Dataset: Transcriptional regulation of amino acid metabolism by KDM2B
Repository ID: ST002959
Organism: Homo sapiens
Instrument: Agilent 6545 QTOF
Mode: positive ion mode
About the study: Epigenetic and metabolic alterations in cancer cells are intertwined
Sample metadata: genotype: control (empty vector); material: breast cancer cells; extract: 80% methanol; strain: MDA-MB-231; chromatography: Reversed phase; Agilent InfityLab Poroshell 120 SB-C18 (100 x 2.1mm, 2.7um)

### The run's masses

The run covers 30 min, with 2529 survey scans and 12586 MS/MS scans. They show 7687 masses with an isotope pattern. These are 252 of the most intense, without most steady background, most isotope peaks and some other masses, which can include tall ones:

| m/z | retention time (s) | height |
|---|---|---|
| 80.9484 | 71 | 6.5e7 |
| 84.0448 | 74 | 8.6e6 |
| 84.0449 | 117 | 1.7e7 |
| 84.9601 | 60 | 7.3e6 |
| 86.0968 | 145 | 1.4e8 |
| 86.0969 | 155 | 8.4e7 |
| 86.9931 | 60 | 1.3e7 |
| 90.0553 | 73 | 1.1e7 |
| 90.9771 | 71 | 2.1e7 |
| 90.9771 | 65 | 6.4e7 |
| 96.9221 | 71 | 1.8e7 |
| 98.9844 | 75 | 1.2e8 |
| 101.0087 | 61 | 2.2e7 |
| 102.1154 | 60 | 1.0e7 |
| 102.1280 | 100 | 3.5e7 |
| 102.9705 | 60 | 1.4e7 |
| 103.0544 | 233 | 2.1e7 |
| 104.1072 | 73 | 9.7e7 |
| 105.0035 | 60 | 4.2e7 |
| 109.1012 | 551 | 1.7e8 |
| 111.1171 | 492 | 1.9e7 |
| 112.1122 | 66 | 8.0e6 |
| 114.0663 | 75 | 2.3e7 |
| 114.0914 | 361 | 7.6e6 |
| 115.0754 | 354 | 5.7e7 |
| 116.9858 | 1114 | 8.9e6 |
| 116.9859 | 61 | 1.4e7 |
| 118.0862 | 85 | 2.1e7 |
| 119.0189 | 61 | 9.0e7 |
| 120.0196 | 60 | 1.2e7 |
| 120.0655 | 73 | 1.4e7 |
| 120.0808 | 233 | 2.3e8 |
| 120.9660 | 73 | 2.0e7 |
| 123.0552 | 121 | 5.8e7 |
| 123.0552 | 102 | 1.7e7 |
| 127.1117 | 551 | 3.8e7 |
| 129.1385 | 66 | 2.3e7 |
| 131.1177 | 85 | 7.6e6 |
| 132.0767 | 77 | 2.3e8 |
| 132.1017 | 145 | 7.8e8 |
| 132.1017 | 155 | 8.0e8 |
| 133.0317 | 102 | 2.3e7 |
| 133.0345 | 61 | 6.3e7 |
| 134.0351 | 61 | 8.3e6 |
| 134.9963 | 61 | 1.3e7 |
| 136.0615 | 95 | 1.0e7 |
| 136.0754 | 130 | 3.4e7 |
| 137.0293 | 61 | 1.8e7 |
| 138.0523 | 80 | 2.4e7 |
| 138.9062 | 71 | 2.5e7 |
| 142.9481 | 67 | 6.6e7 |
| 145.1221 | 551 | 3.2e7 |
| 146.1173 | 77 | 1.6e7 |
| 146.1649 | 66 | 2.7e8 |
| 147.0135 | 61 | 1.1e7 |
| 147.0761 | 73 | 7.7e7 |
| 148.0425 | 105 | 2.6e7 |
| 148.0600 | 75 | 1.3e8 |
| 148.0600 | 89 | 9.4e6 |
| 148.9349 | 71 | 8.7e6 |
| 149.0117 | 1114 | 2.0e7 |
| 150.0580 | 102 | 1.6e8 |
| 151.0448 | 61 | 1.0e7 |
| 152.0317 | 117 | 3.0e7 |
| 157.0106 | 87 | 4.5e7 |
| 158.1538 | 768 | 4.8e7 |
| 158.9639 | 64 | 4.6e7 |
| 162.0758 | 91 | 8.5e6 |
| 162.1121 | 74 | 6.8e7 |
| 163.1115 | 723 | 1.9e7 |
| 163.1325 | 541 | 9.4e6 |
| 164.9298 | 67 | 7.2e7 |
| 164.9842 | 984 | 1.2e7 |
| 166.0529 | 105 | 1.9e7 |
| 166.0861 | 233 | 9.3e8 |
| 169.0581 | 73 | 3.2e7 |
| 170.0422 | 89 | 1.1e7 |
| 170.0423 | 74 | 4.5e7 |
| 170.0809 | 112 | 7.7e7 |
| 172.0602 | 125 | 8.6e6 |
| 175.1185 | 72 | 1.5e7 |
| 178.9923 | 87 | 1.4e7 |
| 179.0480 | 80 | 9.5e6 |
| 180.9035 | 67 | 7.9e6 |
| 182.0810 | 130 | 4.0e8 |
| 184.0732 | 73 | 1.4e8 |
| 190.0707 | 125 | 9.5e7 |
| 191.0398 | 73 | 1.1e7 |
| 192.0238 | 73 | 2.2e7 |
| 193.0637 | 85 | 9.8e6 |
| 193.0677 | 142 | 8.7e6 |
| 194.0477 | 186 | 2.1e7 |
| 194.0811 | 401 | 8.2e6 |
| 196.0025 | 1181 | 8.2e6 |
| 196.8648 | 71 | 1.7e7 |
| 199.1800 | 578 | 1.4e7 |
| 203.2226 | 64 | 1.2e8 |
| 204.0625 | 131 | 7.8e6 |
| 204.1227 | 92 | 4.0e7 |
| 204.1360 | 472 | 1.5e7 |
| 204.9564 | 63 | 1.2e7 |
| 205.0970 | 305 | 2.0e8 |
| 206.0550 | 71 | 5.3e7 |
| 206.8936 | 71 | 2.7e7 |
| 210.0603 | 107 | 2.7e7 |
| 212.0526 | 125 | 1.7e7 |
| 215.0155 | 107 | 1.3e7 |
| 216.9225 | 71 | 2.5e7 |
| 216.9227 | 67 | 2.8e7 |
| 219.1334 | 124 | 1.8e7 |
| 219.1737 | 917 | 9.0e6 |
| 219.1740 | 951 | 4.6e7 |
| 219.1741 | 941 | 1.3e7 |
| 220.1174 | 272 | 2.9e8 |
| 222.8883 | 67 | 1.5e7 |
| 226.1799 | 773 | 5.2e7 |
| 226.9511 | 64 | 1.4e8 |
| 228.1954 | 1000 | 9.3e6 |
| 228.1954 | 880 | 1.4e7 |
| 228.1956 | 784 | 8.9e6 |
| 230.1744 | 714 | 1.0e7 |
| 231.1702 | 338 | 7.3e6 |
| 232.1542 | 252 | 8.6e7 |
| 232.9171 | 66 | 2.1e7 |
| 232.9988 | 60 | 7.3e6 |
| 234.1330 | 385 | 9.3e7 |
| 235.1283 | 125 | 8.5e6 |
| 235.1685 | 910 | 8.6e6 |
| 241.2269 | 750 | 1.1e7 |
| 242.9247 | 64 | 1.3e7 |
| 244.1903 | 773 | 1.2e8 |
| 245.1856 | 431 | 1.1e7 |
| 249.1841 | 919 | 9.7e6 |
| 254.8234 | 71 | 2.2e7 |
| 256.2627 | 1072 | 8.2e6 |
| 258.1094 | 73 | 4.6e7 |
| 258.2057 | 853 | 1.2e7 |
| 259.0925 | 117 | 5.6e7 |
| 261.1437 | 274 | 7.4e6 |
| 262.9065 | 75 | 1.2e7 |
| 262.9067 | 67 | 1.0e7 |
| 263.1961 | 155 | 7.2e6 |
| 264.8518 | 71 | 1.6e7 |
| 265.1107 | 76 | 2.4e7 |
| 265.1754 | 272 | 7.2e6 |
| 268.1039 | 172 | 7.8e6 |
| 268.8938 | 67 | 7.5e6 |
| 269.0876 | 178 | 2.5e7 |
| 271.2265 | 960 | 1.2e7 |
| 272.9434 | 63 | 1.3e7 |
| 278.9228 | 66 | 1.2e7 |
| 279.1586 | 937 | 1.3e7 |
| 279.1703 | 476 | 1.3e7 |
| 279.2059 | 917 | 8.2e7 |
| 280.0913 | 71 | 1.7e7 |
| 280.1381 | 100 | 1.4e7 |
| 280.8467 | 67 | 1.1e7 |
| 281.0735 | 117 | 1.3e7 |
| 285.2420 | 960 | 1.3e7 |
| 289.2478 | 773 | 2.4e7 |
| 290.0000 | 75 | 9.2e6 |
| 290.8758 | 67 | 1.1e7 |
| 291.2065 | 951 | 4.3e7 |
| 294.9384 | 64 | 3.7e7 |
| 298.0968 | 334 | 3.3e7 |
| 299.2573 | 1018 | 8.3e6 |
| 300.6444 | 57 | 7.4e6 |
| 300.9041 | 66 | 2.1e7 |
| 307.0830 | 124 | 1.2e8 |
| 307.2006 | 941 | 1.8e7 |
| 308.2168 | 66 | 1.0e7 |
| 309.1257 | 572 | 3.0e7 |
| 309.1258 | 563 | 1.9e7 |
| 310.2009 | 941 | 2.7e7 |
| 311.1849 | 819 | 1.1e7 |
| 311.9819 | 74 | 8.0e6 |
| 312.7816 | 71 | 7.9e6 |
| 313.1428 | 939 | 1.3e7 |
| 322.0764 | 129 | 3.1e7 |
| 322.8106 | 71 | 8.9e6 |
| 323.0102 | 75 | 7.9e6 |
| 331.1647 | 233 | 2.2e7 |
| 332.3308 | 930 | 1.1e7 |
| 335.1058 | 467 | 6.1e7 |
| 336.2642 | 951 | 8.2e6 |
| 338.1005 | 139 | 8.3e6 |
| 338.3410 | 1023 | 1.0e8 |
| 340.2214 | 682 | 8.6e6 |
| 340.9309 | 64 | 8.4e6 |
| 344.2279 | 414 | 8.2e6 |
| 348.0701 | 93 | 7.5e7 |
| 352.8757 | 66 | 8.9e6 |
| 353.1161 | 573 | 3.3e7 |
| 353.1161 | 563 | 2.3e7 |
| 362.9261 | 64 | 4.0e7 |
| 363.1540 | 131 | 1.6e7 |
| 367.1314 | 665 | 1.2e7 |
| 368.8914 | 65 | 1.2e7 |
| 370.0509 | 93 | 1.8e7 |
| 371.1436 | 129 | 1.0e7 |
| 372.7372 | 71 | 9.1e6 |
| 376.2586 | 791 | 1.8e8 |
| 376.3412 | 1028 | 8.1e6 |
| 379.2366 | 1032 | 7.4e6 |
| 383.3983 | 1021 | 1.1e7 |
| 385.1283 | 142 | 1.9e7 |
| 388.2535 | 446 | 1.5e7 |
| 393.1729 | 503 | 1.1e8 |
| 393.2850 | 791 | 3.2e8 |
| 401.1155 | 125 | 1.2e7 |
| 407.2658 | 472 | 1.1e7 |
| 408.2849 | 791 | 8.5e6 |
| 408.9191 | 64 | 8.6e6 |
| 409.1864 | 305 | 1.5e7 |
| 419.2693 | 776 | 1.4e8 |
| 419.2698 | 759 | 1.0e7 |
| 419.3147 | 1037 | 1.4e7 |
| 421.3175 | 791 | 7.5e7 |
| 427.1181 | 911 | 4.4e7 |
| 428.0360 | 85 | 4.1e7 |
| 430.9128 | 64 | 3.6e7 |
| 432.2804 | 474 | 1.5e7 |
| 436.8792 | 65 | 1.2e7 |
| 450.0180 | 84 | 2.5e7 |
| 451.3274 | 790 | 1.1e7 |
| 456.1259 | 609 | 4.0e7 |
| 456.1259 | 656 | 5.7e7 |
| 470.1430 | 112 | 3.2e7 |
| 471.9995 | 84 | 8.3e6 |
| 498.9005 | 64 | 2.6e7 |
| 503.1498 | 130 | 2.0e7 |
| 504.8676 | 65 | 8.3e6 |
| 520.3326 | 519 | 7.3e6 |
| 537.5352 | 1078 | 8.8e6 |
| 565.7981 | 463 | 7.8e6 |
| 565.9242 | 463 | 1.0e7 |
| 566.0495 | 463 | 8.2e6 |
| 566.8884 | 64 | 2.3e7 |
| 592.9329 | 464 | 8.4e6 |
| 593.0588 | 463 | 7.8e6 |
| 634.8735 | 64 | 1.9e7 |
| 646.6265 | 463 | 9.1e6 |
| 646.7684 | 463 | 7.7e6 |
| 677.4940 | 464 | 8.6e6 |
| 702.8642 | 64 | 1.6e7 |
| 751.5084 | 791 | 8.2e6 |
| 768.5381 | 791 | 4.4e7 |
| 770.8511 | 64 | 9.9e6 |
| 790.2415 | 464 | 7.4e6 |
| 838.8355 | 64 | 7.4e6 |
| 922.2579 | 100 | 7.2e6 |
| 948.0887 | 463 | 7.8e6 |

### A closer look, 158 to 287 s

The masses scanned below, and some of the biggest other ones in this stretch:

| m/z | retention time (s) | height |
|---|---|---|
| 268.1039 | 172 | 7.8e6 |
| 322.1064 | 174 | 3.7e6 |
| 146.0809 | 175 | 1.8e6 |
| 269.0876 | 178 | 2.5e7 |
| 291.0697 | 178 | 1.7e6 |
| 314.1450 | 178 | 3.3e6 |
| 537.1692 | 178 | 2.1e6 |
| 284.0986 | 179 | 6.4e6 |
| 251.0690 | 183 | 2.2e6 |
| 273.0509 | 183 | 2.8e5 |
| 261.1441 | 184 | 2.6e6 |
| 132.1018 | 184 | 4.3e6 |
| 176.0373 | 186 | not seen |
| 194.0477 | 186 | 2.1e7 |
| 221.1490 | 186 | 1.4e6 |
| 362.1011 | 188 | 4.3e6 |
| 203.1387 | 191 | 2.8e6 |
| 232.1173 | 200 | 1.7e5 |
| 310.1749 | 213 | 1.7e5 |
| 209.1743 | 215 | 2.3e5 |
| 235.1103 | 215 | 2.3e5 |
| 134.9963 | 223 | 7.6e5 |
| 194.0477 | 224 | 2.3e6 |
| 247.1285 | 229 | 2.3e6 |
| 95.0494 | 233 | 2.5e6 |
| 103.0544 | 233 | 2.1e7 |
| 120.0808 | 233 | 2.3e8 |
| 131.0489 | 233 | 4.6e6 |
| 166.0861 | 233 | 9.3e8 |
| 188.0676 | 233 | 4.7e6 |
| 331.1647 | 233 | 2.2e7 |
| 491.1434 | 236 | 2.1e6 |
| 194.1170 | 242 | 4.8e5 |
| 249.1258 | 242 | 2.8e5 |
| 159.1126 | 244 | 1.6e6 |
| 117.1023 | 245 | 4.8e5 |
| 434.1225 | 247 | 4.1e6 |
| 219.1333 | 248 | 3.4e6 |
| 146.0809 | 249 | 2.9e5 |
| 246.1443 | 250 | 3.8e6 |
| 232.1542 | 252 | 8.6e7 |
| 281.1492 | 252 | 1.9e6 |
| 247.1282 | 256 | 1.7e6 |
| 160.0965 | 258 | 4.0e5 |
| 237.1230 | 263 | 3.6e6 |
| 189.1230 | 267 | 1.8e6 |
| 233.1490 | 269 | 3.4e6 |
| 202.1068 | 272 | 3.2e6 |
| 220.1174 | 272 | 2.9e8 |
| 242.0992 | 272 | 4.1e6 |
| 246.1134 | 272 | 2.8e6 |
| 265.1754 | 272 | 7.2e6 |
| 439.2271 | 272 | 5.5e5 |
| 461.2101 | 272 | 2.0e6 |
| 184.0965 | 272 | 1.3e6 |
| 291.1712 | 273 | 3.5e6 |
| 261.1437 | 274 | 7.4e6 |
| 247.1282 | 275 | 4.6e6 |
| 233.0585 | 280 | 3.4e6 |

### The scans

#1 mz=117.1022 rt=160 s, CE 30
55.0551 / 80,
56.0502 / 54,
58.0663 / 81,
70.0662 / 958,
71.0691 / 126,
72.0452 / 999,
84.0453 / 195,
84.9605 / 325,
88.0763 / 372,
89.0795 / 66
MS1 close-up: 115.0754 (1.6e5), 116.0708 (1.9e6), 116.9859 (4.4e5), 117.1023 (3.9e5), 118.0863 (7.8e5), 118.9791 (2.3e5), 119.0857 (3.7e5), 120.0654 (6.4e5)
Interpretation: C5H13N2O+; most likely C5H12N2O as [M+H]+. No structure assigned. Confidence 0.90. The spectrum may be mixed.
Possible structures for C5H12N2O [M+H]+ (probability):
  Tetramethylurea, CN(C)C(=O)N(C)C (0.39)
  none of these (0.61)
Peak formulas, by exact mass:
  m/z 55.0551 C4H7+ loss of CH6N2O
  m/z 56.0502 C3H6N+ loss of C2H7NO
  m/z 58.0663 C3H8N+ loss of C2H5NO
  m/z 70.0662 C4H8N+ loss of CH5NO
  m/z 72.0452 C3H6NO+ loss of C2H7N
  m/z 88.0763 C4H10NO+ loss of CH3N

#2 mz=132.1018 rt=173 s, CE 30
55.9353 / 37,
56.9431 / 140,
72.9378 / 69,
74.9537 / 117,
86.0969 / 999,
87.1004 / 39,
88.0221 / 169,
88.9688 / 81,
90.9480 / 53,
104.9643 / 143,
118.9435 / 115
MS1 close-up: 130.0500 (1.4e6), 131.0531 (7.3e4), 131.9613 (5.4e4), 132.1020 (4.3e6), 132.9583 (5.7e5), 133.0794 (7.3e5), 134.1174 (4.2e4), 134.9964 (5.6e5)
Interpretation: C6H14NO2+; most likely C6H13NO2 as [M+H]+. No structure assigned. Confidence 0.93. Class: Carboxylic acids and derivatives.
Possible structures for C6H13NO2 [M+H]+ (probability):
  Isoleucine, CCC(C)C(N)C(=O)O (0.28)
  Leucine, CC(C)CC(N)C(=O)O (0.05)
  none of these (0.67)
Peak formulas, by exact mass:
  m/z 86.0969 C5H12N+ loss of CH2O2

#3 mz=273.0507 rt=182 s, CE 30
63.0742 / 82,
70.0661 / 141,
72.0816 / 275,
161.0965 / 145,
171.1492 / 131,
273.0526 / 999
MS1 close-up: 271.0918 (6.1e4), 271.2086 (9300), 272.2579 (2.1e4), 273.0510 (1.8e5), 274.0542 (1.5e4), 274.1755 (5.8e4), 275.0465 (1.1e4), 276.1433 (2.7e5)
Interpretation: C8H14N2NaO5S+; most likely C8H14N2O5S as [M+Na]+. No structure assigned. This ion alone may not settle the call. Confidence 0.93.
Peak formulas, by exact mass:
  m/z 70.0661 C4H8N+
  m/z 72.0816 C4H10N+
  m/z 273.0526 C8H14N2NaO5S+ precursor

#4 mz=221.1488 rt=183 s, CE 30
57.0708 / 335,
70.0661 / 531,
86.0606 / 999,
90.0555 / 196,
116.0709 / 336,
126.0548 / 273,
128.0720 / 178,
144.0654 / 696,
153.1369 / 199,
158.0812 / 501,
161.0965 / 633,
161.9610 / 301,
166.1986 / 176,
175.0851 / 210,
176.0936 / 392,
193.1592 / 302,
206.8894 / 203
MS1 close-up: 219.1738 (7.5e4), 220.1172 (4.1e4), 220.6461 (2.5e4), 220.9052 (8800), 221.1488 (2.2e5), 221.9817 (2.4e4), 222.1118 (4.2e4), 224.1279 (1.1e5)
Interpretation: The ion is C9H21N2O4+. This ion alone may not settle the call. Confidence 0.92.
Peak formulas, by exact mass:
  m/z 57.0708 C4H9+
  m/z 70.0661 C4H8N+
  m/z 86.0606 C4H8NO+
  m/z 90.0555 C3H8NO2+
  m/z 116.0709 C5H10NO2+
  m/z 126.0548 C6H8NO2+
  m/z 144.0654 C6H10NO3+
  m/z 158.0812 C7H12NO3+

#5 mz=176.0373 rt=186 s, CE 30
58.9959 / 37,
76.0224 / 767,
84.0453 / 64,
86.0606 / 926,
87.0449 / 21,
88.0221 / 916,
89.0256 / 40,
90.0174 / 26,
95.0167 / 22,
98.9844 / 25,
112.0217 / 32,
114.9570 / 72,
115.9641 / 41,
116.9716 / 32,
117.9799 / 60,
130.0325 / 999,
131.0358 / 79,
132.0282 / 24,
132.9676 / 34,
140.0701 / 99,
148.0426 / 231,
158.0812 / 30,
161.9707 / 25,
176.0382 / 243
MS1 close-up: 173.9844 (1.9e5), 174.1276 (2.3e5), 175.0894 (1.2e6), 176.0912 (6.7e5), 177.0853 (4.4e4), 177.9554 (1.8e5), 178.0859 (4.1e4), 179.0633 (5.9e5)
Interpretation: The ion is C6H10NO3S+. Confidence 0.99.
Peak formulas, by exact mass:
  m/z 76.0224 C2H6NS+
  m/z 84.0453 C4H6NO+ loss of C2H4O2S
  m/z 86.0606 C4H8NO+ loss of C2H2O2S
  m/z 88.0221 C3H6NS+ loss of C3H4O3
  m/z 130.0325 C5H8NOS+ loss of CH2O2
  m/z 148.0426 C5H10NO2S+ loss of CO
  m/z 176.0382 C6H10NO3S+ precursor

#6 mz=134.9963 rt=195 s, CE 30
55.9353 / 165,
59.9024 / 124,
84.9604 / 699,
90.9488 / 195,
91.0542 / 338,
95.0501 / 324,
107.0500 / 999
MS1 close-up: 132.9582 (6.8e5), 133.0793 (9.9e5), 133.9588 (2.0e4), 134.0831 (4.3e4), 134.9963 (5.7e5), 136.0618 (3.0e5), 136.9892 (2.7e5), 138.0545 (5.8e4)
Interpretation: Unknown.

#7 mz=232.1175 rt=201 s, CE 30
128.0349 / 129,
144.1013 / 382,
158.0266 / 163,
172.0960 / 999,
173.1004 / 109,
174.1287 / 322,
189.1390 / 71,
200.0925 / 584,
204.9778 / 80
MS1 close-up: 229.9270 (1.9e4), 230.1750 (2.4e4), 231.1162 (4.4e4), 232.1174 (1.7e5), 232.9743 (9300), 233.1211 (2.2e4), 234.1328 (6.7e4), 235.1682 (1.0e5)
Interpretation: Neutral losses: CH4O to 200.0925. Small ions: 174.1287 C12H16N+, 128.0349 C5H6NO3+.

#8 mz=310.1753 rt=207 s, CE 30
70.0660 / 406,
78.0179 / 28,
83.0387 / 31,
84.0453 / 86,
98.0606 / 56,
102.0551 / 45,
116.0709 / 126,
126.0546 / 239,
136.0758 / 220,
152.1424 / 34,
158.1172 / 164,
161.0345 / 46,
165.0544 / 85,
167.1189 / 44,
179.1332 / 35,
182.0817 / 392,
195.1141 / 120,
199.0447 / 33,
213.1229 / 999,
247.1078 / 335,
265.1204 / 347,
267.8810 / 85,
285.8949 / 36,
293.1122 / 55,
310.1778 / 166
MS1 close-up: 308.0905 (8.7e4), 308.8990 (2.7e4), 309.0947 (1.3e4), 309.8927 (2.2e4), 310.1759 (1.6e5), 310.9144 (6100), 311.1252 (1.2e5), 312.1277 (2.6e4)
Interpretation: The ion is C15H24N3O4+. Confidence 1.00.
Peak formulas, by exact mass:
  m/z 70.0660 C4H8N+
  m/z 84.0453 C4H6NO+
  m/z 98.0606 C5H8NO+
  m/z 102.0551 C4H8NO2+
  m/z 116.0709 C5H10NO2+
  m/z 126.0546 C6H8NO2+
  m/z 136.0758 C8H10NO+
  m/z 158.1172 C8H16NO2+
  m/z 161.0345 C8H5N2O2+
  m/z 165.0544 C9H9O3+
  m/z 167.1189 C9H15N2O+
  m/z 182.0817 C9H12NO3+
  m/z 195.1141 C10H15N2O2+
  m/z 247.1078 C13H15N2O3+
  m/z 310.1778 C15H24N3O4+ precursor

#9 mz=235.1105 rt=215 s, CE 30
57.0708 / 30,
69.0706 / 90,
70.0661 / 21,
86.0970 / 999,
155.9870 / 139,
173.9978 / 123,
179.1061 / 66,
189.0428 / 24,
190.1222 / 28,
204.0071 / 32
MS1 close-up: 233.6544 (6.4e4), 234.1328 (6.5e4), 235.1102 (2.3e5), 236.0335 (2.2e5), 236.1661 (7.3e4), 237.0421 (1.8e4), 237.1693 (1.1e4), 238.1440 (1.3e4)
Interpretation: Best ion formula, uncertain: C9H19N2O3S+. This spectrum alone may not be enough to confirm it. Confidence 0.76.
Possible structures for C9H18N2O3S [M+H]+ (probability):
  leucylcysteine, CC(C)CC(N)C(=O)NC(CS)C(=O)O (0.14)
  none of these (0.86)
Peak formulas, by exact mass:
  m/z 69.0706 C5H9+
  m/z 86.0970 C5H12N+

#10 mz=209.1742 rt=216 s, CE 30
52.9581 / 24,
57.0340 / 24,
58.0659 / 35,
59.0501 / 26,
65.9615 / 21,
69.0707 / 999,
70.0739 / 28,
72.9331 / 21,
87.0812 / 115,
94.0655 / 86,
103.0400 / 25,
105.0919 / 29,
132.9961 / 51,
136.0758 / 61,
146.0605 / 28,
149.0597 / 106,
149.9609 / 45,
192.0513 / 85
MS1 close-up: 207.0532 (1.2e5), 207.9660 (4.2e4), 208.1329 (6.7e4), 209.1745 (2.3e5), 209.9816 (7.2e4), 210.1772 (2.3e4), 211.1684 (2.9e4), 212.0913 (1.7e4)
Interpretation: Best ion formula, uncertain: C10H25O4+. Confidence 0.71.
Peak formulas, by exact mass:
  m/z 69.0707 C5H9+
  m/z 87.0812 C5H11O+

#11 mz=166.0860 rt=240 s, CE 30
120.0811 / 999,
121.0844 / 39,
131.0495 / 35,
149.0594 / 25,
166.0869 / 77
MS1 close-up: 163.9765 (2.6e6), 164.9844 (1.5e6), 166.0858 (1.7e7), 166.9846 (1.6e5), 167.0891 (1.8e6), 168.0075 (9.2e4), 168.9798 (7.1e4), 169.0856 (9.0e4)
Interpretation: The ion is C9H12NO2+. Confidence 1.00.
Peak formulas, by exact mass:
  m/z 120.0811 C8H10N+ loss of CH2O2
  m/z 166.0869 C9H12NO2+ precursor

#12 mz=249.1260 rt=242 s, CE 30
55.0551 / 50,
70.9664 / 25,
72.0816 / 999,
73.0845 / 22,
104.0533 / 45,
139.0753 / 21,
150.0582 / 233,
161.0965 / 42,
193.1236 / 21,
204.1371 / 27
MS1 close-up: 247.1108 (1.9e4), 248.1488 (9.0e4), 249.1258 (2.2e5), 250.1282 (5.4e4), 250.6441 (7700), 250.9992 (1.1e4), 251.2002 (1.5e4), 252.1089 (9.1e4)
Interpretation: Likely CSCCC(NC(=O)C(N)C(C)C)C(=O)O or a close isomer (C10H20N2O3S, [M+H]+). Confidence 0.73.
Peak formulas, by exact mass:
  m/z 55.0551 C4H7+
  m/z 72.0816 C4H10N+
  m/z 104.0533 C4H10NS+
  m/z 150.0582 C5H12NO2S+ loss of C5H9NO

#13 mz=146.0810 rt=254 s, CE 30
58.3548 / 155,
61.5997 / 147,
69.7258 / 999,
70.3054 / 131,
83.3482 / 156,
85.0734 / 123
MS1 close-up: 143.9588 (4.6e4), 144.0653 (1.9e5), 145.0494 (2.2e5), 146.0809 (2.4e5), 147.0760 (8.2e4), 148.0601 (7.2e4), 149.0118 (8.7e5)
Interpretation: The ion is C6H12NO3+. A better scan would help confirm this. Much of the strong signal is not assigned to this ion.

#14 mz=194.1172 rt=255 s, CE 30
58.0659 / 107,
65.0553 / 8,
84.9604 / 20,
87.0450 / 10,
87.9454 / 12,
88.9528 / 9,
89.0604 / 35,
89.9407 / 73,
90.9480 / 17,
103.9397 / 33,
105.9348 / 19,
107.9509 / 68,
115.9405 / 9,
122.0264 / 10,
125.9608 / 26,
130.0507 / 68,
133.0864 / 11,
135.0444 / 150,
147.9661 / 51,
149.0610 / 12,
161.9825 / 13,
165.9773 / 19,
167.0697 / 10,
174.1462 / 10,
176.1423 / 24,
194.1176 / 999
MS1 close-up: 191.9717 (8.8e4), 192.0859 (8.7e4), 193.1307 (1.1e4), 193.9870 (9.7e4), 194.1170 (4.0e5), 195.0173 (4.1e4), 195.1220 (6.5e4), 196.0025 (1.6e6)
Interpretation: Best ion formula, uncertain: C11H16NO2+.

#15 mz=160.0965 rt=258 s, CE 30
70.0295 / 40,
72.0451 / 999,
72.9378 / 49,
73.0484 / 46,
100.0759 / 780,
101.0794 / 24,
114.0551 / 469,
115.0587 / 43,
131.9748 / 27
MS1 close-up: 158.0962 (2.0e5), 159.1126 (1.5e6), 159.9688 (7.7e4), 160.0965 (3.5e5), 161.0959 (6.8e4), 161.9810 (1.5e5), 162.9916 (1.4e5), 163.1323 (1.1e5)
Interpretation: C7H14NO3+; most likely C7H13NO3 as [M+H]+. No structure assigned. Confidence 0.97.
Peak formulas, by exact mass:
  m/z 70.0295 C3H4NO+ loss of C4H10O2
  m/z 72.0451 C3H6NO+ loss of C4H8O2
  m/z 100.0759 C5H10NO+ loss of C2H4O2
  m/z 114.0551 C5H8NO2+ loss of C2H6O

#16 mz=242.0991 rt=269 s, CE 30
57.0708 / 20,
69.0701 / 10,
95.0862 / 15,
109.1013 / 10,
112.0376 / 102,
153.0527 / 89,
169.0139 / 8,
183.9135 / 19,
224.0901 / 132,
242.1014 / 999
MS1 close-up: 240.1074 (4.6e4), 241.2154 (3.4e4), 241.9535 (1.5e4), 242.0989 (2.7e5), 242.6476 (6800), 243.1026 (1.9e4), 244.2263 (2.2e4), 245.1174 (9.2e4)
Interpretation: The ion is C9H17NNaO5+. Confidence 1.00.
Peak formulas, by exact mass:
  m/z 57.0708 C4H9+
  m/z 69.0701 C5H9+
  m/z 95.0862 C7H11+
  m/z 109.1013 C8H13+
  m/z 112.0376 C3H7NNaO2+
  m/z 153.0527 C6H10NaO3+ loss of C3H7NO2
  m/z 224.0901 C9H15NNaO4+ loss of H2O
  m/z 242.1014 C9H17NNaO5+ precursor

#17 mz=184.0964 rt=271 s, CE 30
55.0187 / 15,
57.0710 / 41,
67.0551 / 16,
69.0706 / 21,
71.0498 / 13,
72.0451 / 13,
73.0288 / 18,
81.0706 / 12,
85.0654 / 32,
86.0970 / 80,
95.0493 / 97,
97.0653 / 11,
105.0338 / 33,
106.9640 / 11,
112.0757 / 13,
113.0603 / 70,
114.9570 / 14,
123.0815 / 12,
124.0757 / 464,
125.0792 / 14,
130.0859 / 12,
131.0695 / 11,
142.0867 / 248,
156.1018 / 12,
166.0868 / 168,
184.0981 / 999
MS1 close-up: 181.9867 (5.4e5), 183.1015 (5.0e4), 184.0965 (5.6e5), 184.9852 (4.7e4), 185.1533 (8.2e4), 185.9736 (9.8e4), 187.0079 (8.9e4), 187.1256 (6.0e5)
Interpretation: The ion is C9H14NO3+. Confidence 0.99.
Peak formulas, by exact mass:
  m/z 57.0710 C4H9+
  m/z 69.0706 C5H9+
  m/z 85.0654 C5H9O+ loss of C4H5NO2
  m/z 86.0970 C5H12N+ loss of C4H2O3
  m/z 95.0493 C6H7O+ loss of C3H7NO2
  m/z 105.0338 C7H5O+
  m/z 113.0603 C6H9O2+ loss of C3H5NO
  m/z 124.0757 C7H10NO+ loss of C2H4O2
  m/z 142.0867 C7H12NO2+ loss of C2H2O
  m/z 166.0868 C9H12NO2+ loss of H2O
  m/z 184.0981 C9H14NO3+ precursor

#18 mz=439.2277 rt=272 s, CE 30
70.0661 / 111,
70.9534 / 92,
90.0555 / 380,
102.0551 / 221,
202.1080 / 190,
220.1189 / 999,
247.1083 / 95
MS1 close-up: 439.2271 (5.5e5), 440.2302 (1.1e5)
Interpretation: Elutes with scan 16, and together they fit one molecule, C9H17NO5, as [M+Na]+ there and [2M+H]+ here. So this ion is probably C18H35N2O10+.
Peak formulas, by exact mass:
  m/z 70.0661 C4H8N+
  m/z 90.0555 C3H8NO2+
  m/z 102.0551 C4H8NO2+
  m/z 202.1080 C9H16NO4+
  m/z 220.1189 C9H18NO5+

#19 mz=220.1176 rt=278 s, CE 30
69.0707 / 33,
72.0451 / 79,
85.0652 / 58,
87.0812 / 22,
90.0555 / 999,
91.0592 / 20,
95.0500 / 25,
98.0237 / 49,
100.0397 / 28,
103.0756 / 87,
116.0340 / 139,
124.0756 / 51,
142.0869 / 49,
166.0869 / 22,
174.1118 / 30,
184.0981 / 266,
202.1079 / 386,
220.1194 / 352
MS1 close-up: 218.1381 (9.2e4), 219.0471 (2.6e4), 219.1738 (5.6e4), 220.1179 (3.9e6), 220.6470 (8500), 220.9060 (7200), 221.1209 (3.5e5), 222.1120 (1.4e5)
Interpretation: Appears at about the same time as scan 16, and together they fit one molecule, C9H17NO5, as [M+Na]+ there and [M+H]+ here. pantothenic acid, C9H17NO5, [M+H]+, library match (level 2). SMILES CC(C)(CO)C(O)C(=O)NCCC(=O)O.
Peak formulas, by exact mass:
  m/z 69.0707 C5H9+
  m/z 72.0451 C3H6NO+
  m/z 85.0652 C5H9O+
  m/z 87.0812 C5H11O+
  m/z 90.0555 C3H8NO2+
  m/z 95.0500 C6H7O+
  m/z 98.0237 C4H4NO2+
  m/z 100.0397 C4H6NO2+
  m/z 103.0756 C5H11O2+ (*C(O)C(C)(C)CO)
  m/z 116.0340 C4H6NO3+ (*C(=O)NCCC(=O)O)
  m/z 124.0756 C7H10NO+
  m/z 142.0869 C7H12NO2+ loss of C2H6O3
  m/z 166.0869 C9H12NO2+ loss of 3 H2O
  m/z 184.0981 C9H14NO3+ loss of 2 H2O
  m/z 202.1079 C9H16NO4+ loss of H2O
  m/z 220.1194 C9H18NO5+ precursor

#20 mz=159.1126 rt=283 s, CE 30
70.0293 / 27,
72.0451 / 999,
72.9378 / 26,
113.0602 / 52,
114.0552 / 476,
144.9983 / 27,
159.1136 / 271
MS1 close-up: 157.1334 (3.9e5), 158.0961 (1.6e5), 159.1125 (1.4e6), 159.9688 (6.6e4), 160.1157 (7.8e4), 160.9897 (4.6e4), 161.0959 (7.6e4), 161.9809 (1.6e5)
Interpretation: [M+H]+ of C7H14N2O2; a weak lead is N,N-dimethylmorpholine-4-carboxamide, CN(C)C(=O)N1CCOCC1 or something close to it. Confidence 0.51.
Possible structures for C7H14N2O2 [M+H]+ (probability):
  N,N-dimethylmorpholine-4-carboxamide, CN(C)C(=O)N1CCOCC1 (0.40)
  none of these (0.60)
Peak formulas, by exact mass:
  m/z 72.0451 C3H6NO+ loss of C4H9NO
  m/z 113.0602 C6H9O2+ loss of CH6N2
  m/z 114.0552 C5H8NO2+ loss of C2H7N
  m/z 159.1136 C7H15N2O2+ precursor

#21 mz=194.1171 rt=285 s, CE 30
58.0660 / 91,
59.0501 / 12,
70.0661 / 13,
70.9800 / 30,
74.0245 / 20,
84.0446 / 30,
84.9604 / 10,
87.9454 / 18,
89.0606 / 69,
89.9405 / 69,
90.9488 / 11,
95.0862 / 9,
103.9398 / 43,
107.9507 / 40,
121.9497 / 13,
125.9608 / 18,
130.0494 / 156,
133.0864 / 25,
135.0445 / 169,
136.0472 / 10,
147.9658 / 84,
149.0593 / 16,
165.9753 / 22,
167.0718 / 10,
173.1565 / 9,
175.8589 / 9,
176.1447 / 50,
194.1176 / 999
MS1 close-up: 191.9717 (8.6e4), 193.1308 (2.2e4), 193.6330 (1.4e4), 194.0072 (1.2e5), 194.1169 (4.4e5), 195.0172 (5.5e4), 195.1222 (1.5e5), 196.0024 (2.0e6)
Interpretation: Neutral losses: C3H9N to 135.0445. Small ions: 133.0864 C6H13O3+, 95.0862 C7H11+, 84.0446 C4H6NO+.

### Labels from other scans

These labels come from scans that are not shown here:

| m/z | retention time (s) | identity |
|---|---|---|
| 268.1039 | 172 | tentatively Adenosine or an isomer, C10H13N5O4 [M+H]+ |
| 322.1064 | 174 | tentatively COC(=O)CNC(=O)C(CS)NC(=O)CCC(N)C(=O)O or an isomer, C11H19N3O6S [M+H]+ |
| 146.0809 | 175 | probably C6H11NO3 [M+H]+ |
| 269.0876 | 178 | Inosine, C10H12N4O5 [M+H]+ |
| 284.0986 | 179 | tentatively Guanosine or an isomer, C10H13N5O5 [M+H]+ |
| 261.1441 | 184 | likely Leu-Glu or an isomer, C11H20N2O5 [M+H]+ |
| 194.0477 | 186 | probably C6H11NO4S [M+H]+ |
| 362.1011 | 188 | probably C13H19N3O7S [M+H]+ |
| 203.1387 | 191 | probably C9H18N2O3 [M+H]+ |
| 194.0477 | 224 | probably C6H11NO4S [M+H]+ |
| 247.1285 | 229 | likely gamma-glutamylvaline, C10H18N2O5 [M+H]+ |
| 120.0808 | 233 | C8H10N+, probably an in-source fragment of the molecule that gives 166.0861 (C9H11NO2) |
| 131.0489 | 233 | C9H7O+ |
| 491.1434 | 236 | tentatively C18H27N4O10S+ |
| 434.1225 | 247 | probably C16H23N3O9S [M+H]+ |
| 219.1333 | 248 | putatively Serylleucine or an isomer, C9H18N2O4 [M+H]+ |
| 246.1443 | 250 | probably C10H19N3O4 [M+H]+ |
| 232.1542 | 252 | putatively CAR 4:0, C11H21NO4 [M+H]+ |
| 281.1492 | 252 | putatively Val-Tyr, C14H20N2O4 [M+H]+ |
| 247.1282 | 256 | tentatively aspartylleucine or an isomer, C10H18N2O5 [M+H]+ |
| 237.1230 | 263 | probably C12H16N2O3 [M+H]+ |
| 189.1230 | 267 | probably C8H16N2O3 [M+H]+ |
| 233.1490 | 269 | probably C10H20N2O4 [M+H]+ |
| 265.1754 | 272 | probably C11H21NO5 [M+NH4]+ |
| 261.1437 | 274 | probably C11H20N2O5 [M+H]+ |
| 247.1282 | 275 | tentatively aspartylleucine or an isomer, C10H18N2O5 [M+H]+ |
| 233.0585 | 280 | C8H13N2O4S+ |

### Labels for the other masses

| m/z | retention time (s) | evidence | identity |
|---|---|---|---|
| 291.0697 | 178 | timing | probably [M+Na]+ of the molecule that gives 269.0876 (Inosine) |
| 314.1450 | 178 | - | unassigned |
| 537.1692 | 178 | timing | probably [2M+H]+ of the molecule that gives 269.0876 (Inosine) |
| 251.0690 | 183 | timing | probably [M+H]+ of the molecule that gives 273.0509 (C8H14N2O5S) |
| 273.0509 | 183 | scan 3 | probably C8H14N2O5S [M+Na]+ |
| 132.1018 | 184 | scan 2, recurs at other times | probably C6H13NO2 [M+H]+ (perhaps background, or a peak's tail) |
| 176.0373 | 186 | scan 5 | C6H10NO3S+ (not in the survey scan, so doubtful) |
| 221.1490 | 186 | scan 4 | probably C9H21N2O4+ |
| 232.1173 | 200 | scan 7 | unassigned |
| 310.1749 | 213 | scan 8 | C15H24N3O4+ |
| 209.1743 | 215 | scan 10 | tentatively C10H25O4+ |
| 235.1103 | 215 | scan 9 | tentatively C9H19N2O3S+ |
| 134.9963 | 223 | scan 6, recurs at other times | unassigned (perhaps background, or a peak's tail) |
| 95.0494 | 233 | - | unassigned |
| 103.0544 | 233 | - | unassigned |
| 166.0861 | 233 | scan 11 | C9H12NO2+, which with 188.0676, 331.1647 and 120.0808 fits [M+H]+ of C9H11NO2 |
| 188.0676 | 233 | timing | probably [M+Na]+ of the molecule that gives 166.0861 (C9H11NO2) |
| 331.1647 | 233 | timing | probably [2M+H]+ of the molecule that gives 166.0861 (C9H11NO2) |
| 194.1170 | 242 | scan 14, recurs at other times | tentatively C11H16NO2+ (perhaps background, or a peak's tail) |
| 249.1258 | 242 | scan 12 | likely CSCCC(NC(=O)C(N)C(C)C)C(=O)O or an isomer, C10H20N2O3S [M+H]+ |
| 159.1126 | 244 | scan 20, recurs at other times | tentatively N,N-dimethylmorpholine-4-carboxamide or an isomer, C7H14N2O2 [M+H]+ (perhaps background, or a peak's tail) |
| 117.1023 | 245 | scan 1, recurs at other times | probably C5H12N2O [M+H]+ (the spectrum may be mixed) (perhaps background, or a peak's tail) |
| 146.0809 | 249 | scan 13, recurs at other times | probably C6H12NO3+ (the spectrum may be mixed) (perhaps background, or a peak's tail) |
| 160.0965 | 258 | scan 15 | probably C7H13NO3 [M+H]+ |
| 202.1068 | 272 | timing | probably [M+H-H2O]+ of the molecule that gives 220.1174 (putatively pantothenic acid) |
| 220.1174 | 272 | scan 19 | putatively pantothenic acid, C9H17NO5 [M+H]+ |
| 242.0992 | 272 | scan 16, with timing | probably [M+Na]+ of the molecule that gives 220.1174 (putatively pantothenic acid) |
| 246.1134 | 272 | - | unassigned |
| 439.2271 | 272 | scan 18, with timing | probably [2M+H]+ of the molecule that gives 220.1174 (putatively pantothenic acid) |
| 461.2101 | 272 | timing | probably [2M+Na]+ of the molecule that gives 220.1174 (putatively pantothenic acid) |
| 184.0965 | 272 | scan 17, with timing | probably [M+H-2H2O]+ of the molecule that gives 220.1174 (putatively pantothenic acid) |
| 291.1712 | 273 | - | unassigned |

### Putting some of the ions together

- At 178 s, 3 masses probably come from one molecule, Inosine (C10H12N4O5): 269.0876 [M+H]+, 291.0697 [M+Na]+ and 537.1692 [2M+H]+.
- At 183 s, 2 masses probably come from one molecule, C8H14N2O5S: 273.0509 [M+Na]+ and 251.0690 [M+H]+.
- At 233 s, 4 masses probably come from one molecule, C9H11NO2: 166.0861 [M+H]+, 188.0676 [M+Na]+, 331.1647 [2M+H]+ and 120.0808 fragment.
- At 272 s, 6 masses probably come from one molecule, putatively pantothenic acid (C9H17NO5): 220.1174 [M+H]+, 242.0992 [M+Na]+, 202.1068 [M+H-H2O]+, 184.0965 [M+H-2H2O]+, 439.2271 [2M+H]+ and 461.2101 [2M+Na]+.